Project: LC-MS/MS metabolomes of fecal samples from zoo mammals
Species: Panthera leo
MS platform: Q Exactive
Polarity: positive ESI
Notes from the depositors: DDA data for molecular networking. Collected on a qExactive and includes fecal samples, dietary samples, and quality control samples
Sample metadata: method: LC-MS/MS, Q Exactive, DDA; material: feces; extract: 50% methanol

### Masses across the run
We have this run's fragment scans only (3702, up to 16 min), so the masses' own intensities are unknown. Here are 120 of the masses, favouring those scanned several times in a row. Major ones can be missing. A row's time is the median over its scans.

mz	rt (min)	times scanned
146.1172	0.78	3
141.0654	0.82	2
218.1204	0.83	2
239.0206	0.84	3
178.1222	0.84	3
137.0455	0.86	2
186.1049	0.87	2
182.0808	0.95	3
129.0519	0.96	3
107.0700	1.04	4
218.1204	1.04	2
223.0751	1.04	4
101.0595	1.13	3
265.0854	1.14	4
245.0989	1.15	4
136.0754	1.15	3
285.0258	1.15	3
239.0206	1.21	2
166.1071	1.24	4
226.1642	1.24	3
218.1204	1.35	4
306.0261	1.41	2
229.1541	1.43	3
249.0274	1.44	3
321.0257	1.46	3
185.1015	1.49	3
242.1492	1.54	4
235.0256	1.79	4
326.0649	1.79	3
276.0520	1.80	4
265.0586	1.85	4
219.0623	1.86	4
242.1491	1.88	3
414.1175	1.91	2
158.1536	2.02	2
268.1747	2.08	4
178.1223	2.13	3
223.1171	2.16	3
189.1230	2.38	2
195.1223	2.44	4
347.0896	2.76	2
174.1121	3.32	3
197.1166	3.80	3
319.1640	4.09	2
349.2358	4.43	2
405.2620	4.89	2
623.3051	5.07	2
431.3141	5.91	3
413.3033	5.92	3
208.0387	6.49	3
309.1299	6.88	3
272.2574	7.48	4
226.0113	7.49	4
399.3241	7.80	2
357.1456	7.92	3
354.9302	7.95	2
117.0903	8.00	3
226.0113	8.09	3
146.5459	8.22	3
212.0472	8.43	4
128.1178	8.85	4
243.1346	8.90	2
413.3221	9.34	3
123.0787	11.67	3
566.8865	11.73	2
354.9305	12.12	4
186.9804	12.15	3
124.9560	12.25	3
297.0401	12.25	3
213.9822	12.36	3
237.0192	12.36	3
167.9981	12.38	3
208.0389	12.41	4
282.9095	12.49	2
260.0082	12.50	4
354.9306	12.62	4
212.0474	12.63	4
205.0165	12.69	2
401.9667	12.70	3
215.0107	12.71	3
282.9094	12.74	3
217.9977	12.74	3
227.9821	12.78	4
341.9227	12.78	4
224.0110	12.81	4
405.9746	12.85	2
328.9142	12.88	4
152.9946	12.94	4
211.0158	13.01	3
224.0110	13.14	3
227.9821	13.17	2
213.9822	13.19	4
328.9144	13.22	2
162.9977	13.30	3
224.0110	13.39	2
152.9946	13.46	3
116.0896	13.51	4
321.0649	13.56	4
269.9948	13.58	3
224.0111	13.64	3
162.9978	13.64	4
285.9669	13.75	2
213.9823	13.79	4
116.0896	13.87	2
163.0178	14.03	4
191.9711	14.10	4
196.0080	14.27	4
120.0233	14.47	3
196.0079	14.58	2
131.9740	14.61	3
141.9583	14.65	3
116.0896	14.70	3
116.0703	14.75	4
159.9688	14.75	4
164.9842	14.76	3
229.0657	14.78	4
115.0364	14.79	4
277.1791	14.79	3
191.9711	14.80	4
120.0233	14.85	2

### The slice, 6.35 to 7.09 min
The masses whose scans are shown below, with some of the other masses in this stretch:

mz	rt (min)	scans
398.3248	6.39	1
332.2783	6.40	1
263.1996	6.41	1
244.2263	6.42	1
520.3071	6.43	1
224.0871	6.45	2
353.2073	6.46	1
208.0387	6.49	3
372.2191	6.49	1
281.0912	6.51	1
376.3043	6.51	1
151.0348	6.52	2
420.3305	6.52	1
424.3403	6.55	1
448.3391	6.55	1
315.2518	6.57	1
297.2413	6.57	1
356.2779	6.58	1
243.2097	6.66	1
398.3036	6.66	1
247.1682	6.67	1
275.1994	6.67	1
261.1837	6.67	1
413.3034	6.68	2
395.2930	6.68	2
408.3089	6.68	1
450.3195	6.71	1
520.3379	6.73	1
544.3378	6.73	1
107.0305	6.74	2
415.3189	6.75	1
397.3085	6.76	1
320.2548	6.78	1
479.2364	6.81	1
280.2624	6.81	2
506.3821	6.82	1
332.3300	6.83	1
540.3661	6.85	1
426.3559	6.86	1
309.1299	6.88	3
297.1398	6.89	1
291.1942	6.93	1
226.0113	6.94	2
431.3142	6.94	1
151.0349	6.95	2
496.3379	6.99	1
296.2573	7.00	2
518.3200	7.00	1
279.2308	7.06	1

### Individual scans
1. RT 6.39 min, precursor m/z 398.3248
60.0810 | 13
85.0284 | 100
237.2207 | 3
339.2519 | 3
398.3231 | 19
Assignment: Level 3: CAR 16:1 | C23H43NO4 | [M+H]+. The chain is known only by its carbons and double bonds.
Assigned peaks:
60.0810: C3H10N+
85.0284: C4H5O2+
398.3231: precursor

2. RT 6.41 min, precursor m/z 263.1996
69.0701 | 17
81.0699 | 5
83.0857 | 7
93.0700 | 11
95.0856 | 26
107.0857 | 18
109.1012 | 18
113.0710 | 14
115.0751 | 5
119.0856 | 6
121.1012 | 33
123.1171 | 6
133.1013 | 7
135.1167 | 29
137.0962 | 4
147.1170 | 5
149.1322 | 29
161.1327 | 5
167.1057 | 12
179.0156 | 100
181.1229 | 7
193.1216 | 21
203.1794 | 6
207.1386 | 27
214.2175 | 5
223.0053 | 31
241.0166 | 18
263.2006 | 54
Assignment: Composition C17H27O2+; not identified further. (p = 0.99).
Assigned peaks:
69.0701: C5H9+
81.0699: C6H9+
83.0857: C6H11+
93.0700: C7H9+
95.0856: C7H11+
107.0857: C8H11+
109.1012: C8H13+
115.0751: C6H11O2+
119.0856: C9H11+
121.1012: C9H13+
123.1171: C9H15+
133.1013: C10H13+
135.1167: C10H15+
137.0962: C9H13O+
147.1170: C11H15+
149.1322: C11H17+
161.1327: C12H17+
167.1057: C10H15O2+
181.1229: C11H17O2+
193.1216: C12H17O2+
203.1794: C15H23+
207.1386: C13H19O2+
263.2006: precursor

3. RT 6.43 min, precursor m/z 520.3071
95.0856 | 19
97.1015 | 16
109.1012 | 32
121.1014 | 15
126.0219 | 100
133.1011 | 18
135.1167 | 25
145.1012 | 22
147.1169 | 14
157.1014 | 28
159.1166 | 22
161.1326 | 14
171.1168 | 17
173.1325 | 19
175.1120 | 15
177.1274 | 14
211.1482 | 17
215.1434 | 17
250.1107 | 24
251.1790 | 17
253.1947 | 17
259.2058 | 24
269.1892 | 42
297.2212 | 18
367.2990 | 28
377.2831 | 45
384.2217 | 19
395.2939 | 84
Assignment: Level 4: C29H46NO5S+.
Assigned peaks:
95.0856: C7H11+
97.1015: C7H13+
109.1012: C8H13+
121.1014: C9H13+
126.0219: C2H8NO3S+
133.1011: C10H13+
135.1167: C10H15+
145.1012: C11H13+
147.1169: C11H15+
157.1014: C12H13+
159.1166: C12H15+
161.1326: C12H17+
171.1168: C13H15+
173.1325: C13H17+
175.1120: C12H15O+
177.1274: C12H17O+
211.1482: C16H19+
215.1434: C15H19O+
250.1107: C10H20NO4S+
251.1790: C19H23+
253.1947: C19H25+
259.2058: C18H27O+
269.1892: C19H25O+
297.2212: C21H29O+
367.2990: C26H39O+
377.2831: C27H37O+
395.2939: C27H39O2+

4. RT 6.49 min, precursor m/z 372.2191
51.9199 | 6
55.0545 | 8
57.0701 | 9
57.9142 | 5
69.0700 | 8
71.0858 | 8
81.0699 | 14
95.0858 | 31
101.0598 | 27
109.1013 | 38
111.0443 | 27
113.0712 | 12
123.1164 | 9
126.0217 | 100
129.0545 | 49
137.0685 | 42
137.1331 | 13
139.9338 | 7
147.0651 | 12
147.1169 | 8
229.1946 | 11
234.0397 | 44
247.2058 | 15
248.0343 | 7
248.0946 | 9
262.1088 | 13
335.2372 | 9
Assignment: Ion formula probably C19H34NO4S+. (p = 0.56).
Assigned peaks:
55.0545: C4H7+
57.0701: C4H9+
69.0700: C5H9+
71.0858: C5H11+
81.0699: C6H9+
95.0858: C7H11+
101.0598: C5H9O2+
109.1013: C8H13+
111.0443: C6H7O2+
123.1164: C9H15+
126.0217: C2H8NO3S+
129.0545: C6H9O3+
137.1331: C10H17+
147.0651: C6H11O4+
147.1169: C11H15+
229.1946: C17H25+
247.2058: C17H27O+
248.0946: C10H18NO4S+

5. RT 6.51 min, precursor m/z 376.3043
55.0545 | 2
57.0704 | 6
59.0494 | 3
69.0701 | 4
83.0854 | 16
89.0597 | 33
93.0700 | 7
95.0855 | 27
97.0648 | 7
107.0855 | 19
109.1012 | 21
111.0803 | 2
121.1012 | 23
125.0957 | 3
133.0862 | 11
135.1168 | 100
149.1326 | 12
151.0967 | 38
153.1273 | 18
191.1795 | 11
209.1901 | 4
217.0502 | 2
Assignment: Likely formula C20H38O5 ([M+NH4]+, ion C20H42NO5+). (p = 0.89).
Assigned peaks:
57.0704: C4H9+
83.0854: C6H11+
93.0700: C7H9+
95.0855: C7H11+
97.0648: C6H9O+
107.0855: C8H11+
109.1012: C8H13+
121.1012: C9H13+
135.1168: C10H15+
149.1326: C11H17+
151.0967: C6H15O4+
153.1273: C10H17O+
191.1795: C14H23+

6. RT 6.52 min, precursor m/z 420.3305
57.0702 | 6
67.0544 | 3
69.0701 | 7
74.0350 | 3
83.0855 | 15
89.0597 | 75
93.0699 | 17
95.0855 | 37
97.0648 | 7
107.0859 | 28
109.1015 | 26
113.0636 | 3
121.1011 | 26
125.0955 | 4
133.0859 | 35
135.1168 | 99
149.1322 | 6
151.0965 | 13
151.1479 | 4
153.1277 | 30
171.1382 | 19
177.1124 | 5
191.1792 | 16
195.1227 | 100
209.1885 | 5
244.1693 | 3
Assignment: Likely formula C22H42O6 ([M+NH4]+, ion C22H46NO6+). (p = 0.90).
Assigned peaks:
57.0702: C4H9+
69.0701: C5H9+
83.0855: C6H11+
93.0699: C7H9+
95.0855: C7H11+
97.0648: C6H9O+
107.0859: C8H11+
109.1015: C8H13+
121.1011: C9H13+
135.1168: C10H15+
149.1322: C11H17+
151.0965: C6H15O4+
153.1277: C10H17O+
171.1382: C10H19O2+
191.1792: C14H23+
195.1227: C8H19O5+

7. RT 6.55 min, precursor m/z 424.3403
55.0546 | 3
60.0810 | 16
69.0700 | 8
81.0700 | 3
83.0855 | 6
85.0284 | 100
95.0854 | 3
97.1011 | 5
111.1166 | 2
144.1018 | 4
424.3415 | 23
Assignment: Composition C25H46NO4+; not identified further. (p = 1.00). Class: Fatty Acyls.
Assigned peaks:
60.0810: C3H10N+
69.0700: C5H9+
83.0855: C6H11+
85.0284: C4H5O2+
97.1011: C7H13+
424.3415: precursor

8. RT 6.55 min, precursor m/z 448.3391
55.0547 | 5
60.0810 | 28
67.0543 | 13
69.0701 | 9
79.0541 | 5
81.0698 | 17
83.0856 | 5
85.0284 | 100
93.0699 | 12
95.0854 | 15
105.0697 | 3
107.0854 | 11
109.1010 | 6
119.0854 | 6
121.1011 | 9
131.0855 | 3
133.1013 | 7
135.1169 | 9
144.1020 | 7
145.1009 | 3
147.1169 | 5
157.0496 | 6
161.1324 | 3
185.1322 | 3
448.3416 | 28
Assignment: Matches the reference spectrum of CAR 20:4: C27H45NO4, ion [M+H]+. Compound class: acylcarnitine.
Assigned peaks:
55.0547: C4H7+
60.0810: C3H10N+
67.0543: C5H7+
69.0701: C5H9+
79.0541: C6H7+
81.0698: C6H9+
83.0856: C6H11+
85.0284: C4H5O2+
93.0699: C7H9+
95.0854: C7H11+
105.0697: C8H9+
107.0854: C8H11+
109.1010: C8H13+
119.0854: C9H11+
121.1011: C9H13+
133.1013: C10H13+
135.1169: C10H15+
144.1020: C7H14NO2+
145.1009: C11H13+
147.1169: C11H15+
157.0496: C7H9O4+
161.1324: C12H17+
185.1322: C14H17+
448.3416: precursor

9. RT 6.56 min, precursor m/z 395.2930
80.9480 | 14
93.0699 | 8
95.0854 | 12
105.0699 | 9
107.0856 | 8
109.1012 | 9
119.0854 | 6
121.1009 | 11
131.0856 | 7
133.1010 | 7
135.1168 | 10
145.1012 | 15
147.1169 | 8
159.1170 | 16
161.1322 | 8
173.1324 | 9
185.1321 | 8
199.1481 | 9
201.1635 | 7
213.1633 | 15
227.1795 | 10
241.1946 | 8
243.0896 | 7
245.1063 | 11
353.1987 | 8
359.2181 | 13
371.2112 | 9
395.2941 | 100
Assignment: Likely formula C27H42O4 ([M+H-2H2O]+, ion C27H39O2+). (p = 0.70). Class: Steroids and steroid derivatives.
Assigned peaks:
93.0699: C7H9+
95.0854: C7H11+
105.0699: C8H9+
107.0856: C8H11+
109.1012: C8H13+
119.0854: C9H11+
121.1009: C9H13+
131.0856: C10H11+
133.1010: C10H13+
135.1168: C10H15+
145.1012: C11H13+
147.1169: C11H15+
159.1170: C12H15+
161.1322: C12H17+
173.1324: C13H17+
185.1321: C14H17+
199.1481: C15H19+
201.1635: C15H21+
213.1633: C16H21+
227.1795: C17H23+
241.1946: C18H25+
395.2941: precursor

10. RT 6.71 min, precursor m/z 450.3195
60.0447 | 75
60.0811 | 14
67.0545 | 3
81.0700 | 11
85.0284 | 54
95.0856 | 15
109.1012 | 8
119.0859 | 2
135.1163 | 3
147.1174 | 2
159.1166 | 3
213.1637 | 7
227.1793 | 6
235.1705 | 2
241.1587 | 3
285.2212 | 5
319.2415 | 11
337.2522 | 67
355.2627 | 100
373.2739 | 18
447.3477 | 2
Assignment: [M+H]+ of CAR 19:4;O, C26H43NO5 (rule-based lipid annotation). The places of the oxygens and of any double bond are not determined.
Assigned peaks:
60.0447: C2H6NO+
60.0811: C3H10N+
81.0700: C6H9+
85.0284: C4H5O2+
95.0856: C7H11+
109.1012: C8H13+
213.1637: C16H21+
227.1793: C17H23+
285.2212: C20H29O+
319.2415: C24H31+
337.2522: C24H33O+
355.2627: C24H35O2+
373.2739: C24H37O3+

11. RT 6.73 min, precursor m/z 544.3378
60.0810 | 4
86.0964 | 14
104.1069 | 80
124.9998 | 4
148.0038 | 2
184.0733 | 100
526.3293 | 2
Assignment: Lipid: LPC 20:4 (C28H50NO7P, [M+H]+). The chain is known only by its carbons and double bonds.
Assigned peaks:
86.0964: C5H12N+
104.1069: C5H14NO+
184.0733: C5H15NO4P+

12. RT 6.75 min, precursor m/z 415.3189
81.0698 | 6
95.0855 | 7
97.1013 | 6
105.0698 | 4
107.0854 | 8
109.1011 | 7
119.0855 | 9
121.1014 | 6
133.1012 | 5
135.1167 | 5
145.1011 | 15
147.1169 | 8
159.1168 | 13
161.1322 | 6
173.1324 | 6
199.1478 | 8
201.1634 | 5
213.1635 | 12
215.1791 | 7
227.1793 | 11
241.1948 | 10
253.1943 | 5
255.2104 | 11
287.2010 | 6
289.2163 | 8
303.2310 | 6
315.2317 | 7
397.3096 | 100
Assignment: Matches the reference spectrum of trihydroxycholestanoic acid. Formula C27H46O5, ion [M+H-2H2O]+, structure CC(CCCC(C)C1CCC2C3C(O)CC4CC(O)CCC4(C)C3CC(O)C12C)C(=O)O. Class: Lipids and lipid-like molecules > Steroids and steroid derivatives.
Assigned peaks:
95.0855: C7H11+
105.0698: C8H9+
107.0854: C8H11+
109.1011: C8H13+
119.0855: C9H11+
121.1014: C9H13+
133.1012: C10H13+
135.1167: C10H15+
145.1011: C11H13+
147.1169: C11H15+
159.1168: C12H15+
161.1322: C12H17+
173.1324: C13H17+
199.1478: C15H19+
201.1634: C15H21+
213.1635: C16H21+
215.1791: C16H23+
227.1793: C17H23+
241.1948: C18H25+
253.1943: C19H25+
255.2104: C19H27+
287.2010: C19H27O2+
289.2163: C19H29O2+
303.2310: C20H31O2+
315.2317: C21H31O2+
397.3096: C27H41O2+

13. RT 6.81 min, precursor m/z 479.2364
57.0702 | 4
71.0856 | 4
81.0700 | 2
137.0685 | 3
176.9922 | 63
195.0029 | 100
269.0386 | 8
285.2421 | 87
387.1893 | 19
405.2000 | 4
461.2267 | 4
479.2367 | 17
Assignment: Lipid LPG 14:0 (C20H41O9P, [M+Na]+); chains and positions are not fixed. (p = 0.90).
Assigned peaks:
176.9922: C3H7NaO5P+
195.0029: C3H9NaO6P+
269.0386: C6H15NaO8P+
285.2421: C17H33O3+
387.1893: C17H33NaO6P+
479.2367: precursor

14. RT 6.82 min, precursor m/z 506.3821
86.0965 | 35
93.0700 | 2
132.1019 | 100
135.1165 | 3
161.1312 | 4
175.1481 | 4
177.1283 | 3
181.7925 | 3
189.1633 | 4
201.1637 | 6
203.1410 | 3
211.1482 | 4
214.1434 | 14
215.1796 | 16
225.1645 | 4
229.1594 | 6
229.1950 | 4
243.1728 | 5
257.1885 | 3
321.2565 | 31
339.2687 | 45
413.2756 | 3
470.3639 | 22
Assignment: Likely formula C30H51NO5 ([M+H]+, ion C30H52NO5+). (p = 0.97). Class: Steroids and steroid derivatives.
Structure candidates for C30H51NO5 [M+H]+, most likely first:
leucinodeoxycholic acid, CC(C)CC(NC(=O)CCC(C)C1CCC2C3CCC4CC(O)CCC4(C)C3CC(O)C12C)C(=O)O, p=49%
Ile-DCA, CCC(C)C(NC(=O)CCC(C)C1CCC2C3CCC4CC(O)CCC4(C)C3CC(O)C12C)C(=O)O, p=11%
Leucine conjugated chenodeoxycholic acid, CC(C)CC(NC(=O)CCC(C)C1CCC2C3C(O)CC4CC(O)CCC4(C)C3CCC12C)C(=O)O, p=3%
something else, p=37%
Assigned peaks:
86.0965: C5H12N+
132.1019: C6H14NO2+
175.1481: C13H19+
189.1633: C14H21+
201.1637: C15H21+
214.1434: C11H20NO3+
215.1796: C16H23+
225.1645: C17H21+
229.1594: C16H21O+
470.3639: C30H48NO3+

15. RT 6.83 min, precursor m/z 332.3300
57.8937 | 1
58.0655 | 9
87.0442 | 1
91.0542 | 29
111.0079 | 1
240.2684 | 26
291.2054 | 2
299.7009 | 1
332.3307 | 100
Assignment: Composition C23H42N+; not identified further. (p = 1.00). Class: Benzene and substituted derivatives.
Assigned peaks:
58.0655: C3H8N+
91.0542: C7H7+
240.2684: C16H34N+
332.3307: precursor

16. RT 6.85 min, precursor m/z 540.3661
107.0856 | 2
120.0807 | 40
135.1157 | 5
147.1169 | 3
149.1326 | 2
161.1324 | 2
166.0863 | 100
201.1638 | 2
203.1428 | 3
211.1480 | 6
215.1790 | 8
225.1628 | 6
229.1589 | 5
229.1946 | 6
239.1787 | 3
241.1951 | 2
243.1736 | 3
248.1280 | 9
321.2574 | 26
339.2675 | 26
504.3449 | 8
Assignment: Level 2: Phe-DCA | C33H49NO5 | [M+H]+ | C12CCC3CC(O)CCC3(C)C1CC(O)C1(C)C(C(C)CCC(=O)NC(Cc3ccccc3)C(=O)O)CCC21 The spectrum does not separate it from Phenylalanine conjugated chenodeoxycholic acid (CC(CCC(=O)NC(Cc1ccccc1)C(=O)O)C1CCC2C3C(O)CC4CC(O)CCC4(C)C3CCC12C).
Assigned peaks:
107.0856: C8H11+
120.0807: C8H10N+
147.1169: C11H15+
149.1326: C11H17+
161.1324: C12H17+
166.0863: C9H12NO2+
201.1638: C15H21+
203.1428: C14H19O+
211.1480: C16H19+
215.1790: C16H23+
225.1628: C17H21+
229.1589: C16H21O+
229.1946: C17H25+
239.1787: C18H23+
241.1951: C18H25+
243.1736: C17H23O+
248.1280: C14H18NO3+
321.2574: C24H33+
339.2675: C24H35O+

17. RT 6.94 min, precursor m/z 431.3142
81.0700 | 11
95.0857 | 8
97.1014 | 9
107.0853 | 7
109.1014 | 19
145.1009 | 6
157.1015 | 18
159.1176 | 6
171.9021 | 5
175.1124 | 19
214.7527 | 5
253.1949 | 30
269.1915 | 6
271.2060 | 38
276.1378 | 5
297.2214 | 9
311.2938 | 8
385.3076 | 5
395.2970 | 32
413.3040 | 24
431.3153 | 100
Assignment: Composition C27H43O4+; not identified further. (p = 0.99). Class: Steroids and steroid derivatives.
Structure candidates for C27H42O4 [M+H]+, most likely first:
3beta-hydroxycholest-5-en-7-one-26-oate, CC(CCCC(C)C1CCC2C3C(=O)C=C4CC(O)CCC4(C)C3CCC12C)C(=O)O, p=17%
CC1CCC(C(C)C2CCC3C4CC(=O)C5CC(O)CCC5(C)C4CCC23C)OC1=O (in silico), p=5%
CC(CCC1OC2CC3C4CC=C5CC(O)CCC5(C)C4CCC3(C)C2C1C)C(=O)O, p=4%
something else, p=74%
Assigned peaks:
81.0700: C6H9+
95.0857: C7H11+
97.1014: C7H13+
107.0853: C8H11+
109.1014: C8H13+
145.1009: C11H13+
157.1015: C12H13+
159.1176: C12H15+
175.1124: C12H15O+
253.1949: C19H25+
271.2060: C19H27O+
297.2214: C21H29O+
311.2938: C20H39O2+
413.3040: C27H41O3+
431.3153: precursor

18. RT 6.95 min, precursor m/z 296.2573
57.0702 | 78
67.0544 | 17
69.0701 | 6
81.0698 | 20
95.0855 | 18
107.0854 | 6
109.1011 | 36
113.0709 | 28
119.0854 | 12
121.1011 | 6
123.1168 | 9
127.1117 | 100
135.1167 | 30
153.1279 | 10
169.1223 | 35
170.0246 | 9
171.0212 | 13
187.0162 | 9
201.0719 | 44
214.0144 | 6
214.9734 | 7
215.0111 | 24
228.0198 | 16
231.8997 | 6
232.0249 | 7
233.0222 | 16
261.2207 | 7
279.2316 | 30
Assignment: Composition C18H34NO2+; not identified further. (p = 0.99).
Assigned peaks:
57.0702: C4H9+
67.0544: C5H7+
69.0701: C5H9+
81.0698: C6H9+
95.0855: C7H11+
107.0854: C8H11+
109.1011: C8H13+
119.0854: C9H11+
121.1011: C9H13+
123.1168: C9H15+
127.1117: C8H15O+
135.1167: C10H15+
153.1279: C10H17O+
169.1223: C10H17O2+
261.2207: C18H29O+
279.2316: C18H31O2+

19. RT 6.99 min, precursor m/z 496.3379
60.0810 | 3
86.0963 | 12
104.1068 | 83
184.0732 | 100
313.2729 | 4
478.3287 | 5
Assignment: LPC 16:0, C24H50NO7P, [M+H]+; lysophosphatidylcholine by its class-specific fragments.
Assigned peaks:
86.0963: C5H12N+
104.1068: C5H14NO+
184.0732: C5H15NO4P+
313.2729: C19H37O3+
478.3287: C24H49NO6P+

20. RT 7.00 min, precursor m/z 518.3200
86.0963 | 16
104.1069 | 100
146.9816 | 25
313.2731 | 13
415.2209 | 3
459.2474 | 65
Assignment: Appears at about the same time as scan 19, and the two masses fit one molecule, C24H50NO7P, as [M+H]+ there and [M+Na]+ here. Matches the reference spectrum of LPC 16:0: C24H50NO7P, ion [M+Na]+. The spectrum gives chain length, not branching or attachment site. Class: lysophosphatidylcholine.
Assigned peaks:
86.0963: C5H12N+
104.1069: C5H14NO+
146.9816: C2H5NaO4P+
313.2731: C19H37O3+
415.2209: C19H37NaO6P+
459.2474: C21H41NaO7P+

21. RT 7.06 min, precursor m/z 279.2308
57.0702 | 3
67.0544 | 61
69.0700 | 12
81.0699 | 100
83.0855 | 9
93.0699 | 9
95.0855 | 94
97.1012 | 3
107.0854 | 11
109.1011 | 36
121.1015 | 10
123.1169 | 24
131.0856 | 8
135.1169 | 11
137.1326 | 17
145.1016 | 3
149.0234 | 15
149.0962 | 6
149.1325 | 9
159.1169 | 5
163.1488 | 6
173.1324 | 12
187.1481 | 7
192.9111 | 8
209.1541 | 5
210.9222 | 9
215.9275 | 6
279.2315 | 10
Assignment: Composition C18H31O2+; not identified further. (p = 1.00). Class: Fatty Acyls.
Assigned peaks:
67.0544: C5H7+
69.0700: C5H9+
81.0699: C6H9+
83.0855: C6H11+
93.0699: C7H9+
95.0855: C7H11+
107.0854: C8H11+
109.1011: C8H13+
121.1015: C9H13+
123.1169: C9H15+
131.0856: C10H11+
135.1169: C10H15+
137.1326: C10H17+
149.0962: C10H13O+
149.1325: C11H17+
163.1488: C12H19+
209.1541: C13H21O2+
279.2315: precursor

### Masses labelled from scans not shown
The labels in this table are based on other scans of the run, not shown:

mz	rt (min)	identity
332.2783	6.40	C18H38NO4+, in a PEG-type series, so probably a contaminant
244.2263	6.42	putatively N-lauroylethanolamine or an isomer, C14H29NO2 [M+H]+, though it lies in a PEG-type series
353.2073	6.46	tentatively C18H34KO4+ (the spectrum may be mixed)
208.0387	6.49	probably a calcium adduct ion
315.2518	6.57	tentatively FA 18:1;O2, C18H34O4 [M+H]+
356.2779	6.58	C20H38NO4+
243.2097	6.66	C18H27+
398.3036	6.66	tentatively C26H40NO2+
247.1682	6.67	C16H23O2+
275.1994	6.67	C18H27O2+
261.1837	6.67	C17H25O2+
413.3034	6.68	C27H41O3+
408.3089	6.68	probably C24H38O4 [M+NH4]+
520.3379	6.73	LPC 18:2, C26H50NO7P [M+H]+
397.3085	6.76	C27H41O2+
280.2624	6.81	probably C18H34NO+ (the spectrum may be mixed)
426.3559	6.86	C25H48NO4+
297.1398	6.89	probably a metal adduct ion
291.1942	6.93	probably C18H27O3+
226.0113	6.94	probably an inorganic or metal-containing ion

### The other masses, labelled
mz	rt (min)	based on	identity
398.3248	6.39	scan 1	CAR 16:1, C23H43NO4 [M+H]+
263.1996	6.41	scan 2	C17H27O2+
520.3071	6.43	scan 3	C29H46NO5S+
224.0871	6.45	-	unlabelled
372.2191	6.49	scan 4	tentatively C19H34NO4S+
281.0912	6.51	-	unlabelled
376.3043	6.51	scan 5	probably C20H38O5 [M+NH4]+, in a PEG-type series, so probably a contaminant
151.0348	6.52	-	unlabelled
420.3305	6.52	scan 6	probably C22H42O6 [M+NH4]+, in a PEG-type series, so probably a contaminant
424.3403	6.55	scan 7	C25H46NO4+
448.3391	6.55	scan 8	putatively CAR 20:4, C27H45NO4 [M+H]+
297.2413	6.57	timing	probably [M+H-H2O]+ of the molecule that gives 315.2518 (tentatively FA 18:1;O2)
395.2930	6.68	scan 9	probably C27H42O4 [M+H-2H2O]+
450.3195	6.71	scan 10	CAR 19:4;O, C26H43NO5 [M+H]+
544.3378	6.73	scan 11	LPC 20:4, C28H50NO7P [M+H]+
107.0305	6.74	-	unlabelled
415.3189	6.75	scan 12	putatively trihydroxycholestanoic acid, C27H46O5 [M+H-2H2O]+
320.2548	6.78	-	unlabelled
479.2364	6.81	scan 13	LPG 14:0, C20H41O9P [M+Na]+
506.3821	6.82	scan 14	probably C30H51NO5 [M+H]+
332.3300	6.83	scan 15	C23H42N+
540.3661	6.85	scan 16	putatively Phe-DCA or an isomer, C33H49NO5 [M+H]+
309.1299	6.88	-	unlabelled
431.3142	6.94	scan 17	C27H43O4+
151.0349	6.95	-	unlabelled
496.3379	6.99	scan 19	LPC 16:0, C24H50NO7P [M+H]+
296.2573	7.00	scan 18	C18H34NO2+
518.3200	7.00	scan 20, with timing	probably [M+Na]+ of the molecule that gives 496.3379 (LPC 16:0)
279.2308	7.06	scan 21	C18H31O2+

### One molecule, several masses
- At 6.57 min, 2 masses probably come from one molecule, tentatively FA 18:1;O2 (C18H34O4): 315.2518 [M+H]+ and 297.2413 [M+H-H2O]+.
- At 6.99 min, 2 masses probably come from one molecule, LPC 16:0 (C24H50NO7P): 496.3379 [M+H]+ and 518.3200 [M+Na]+.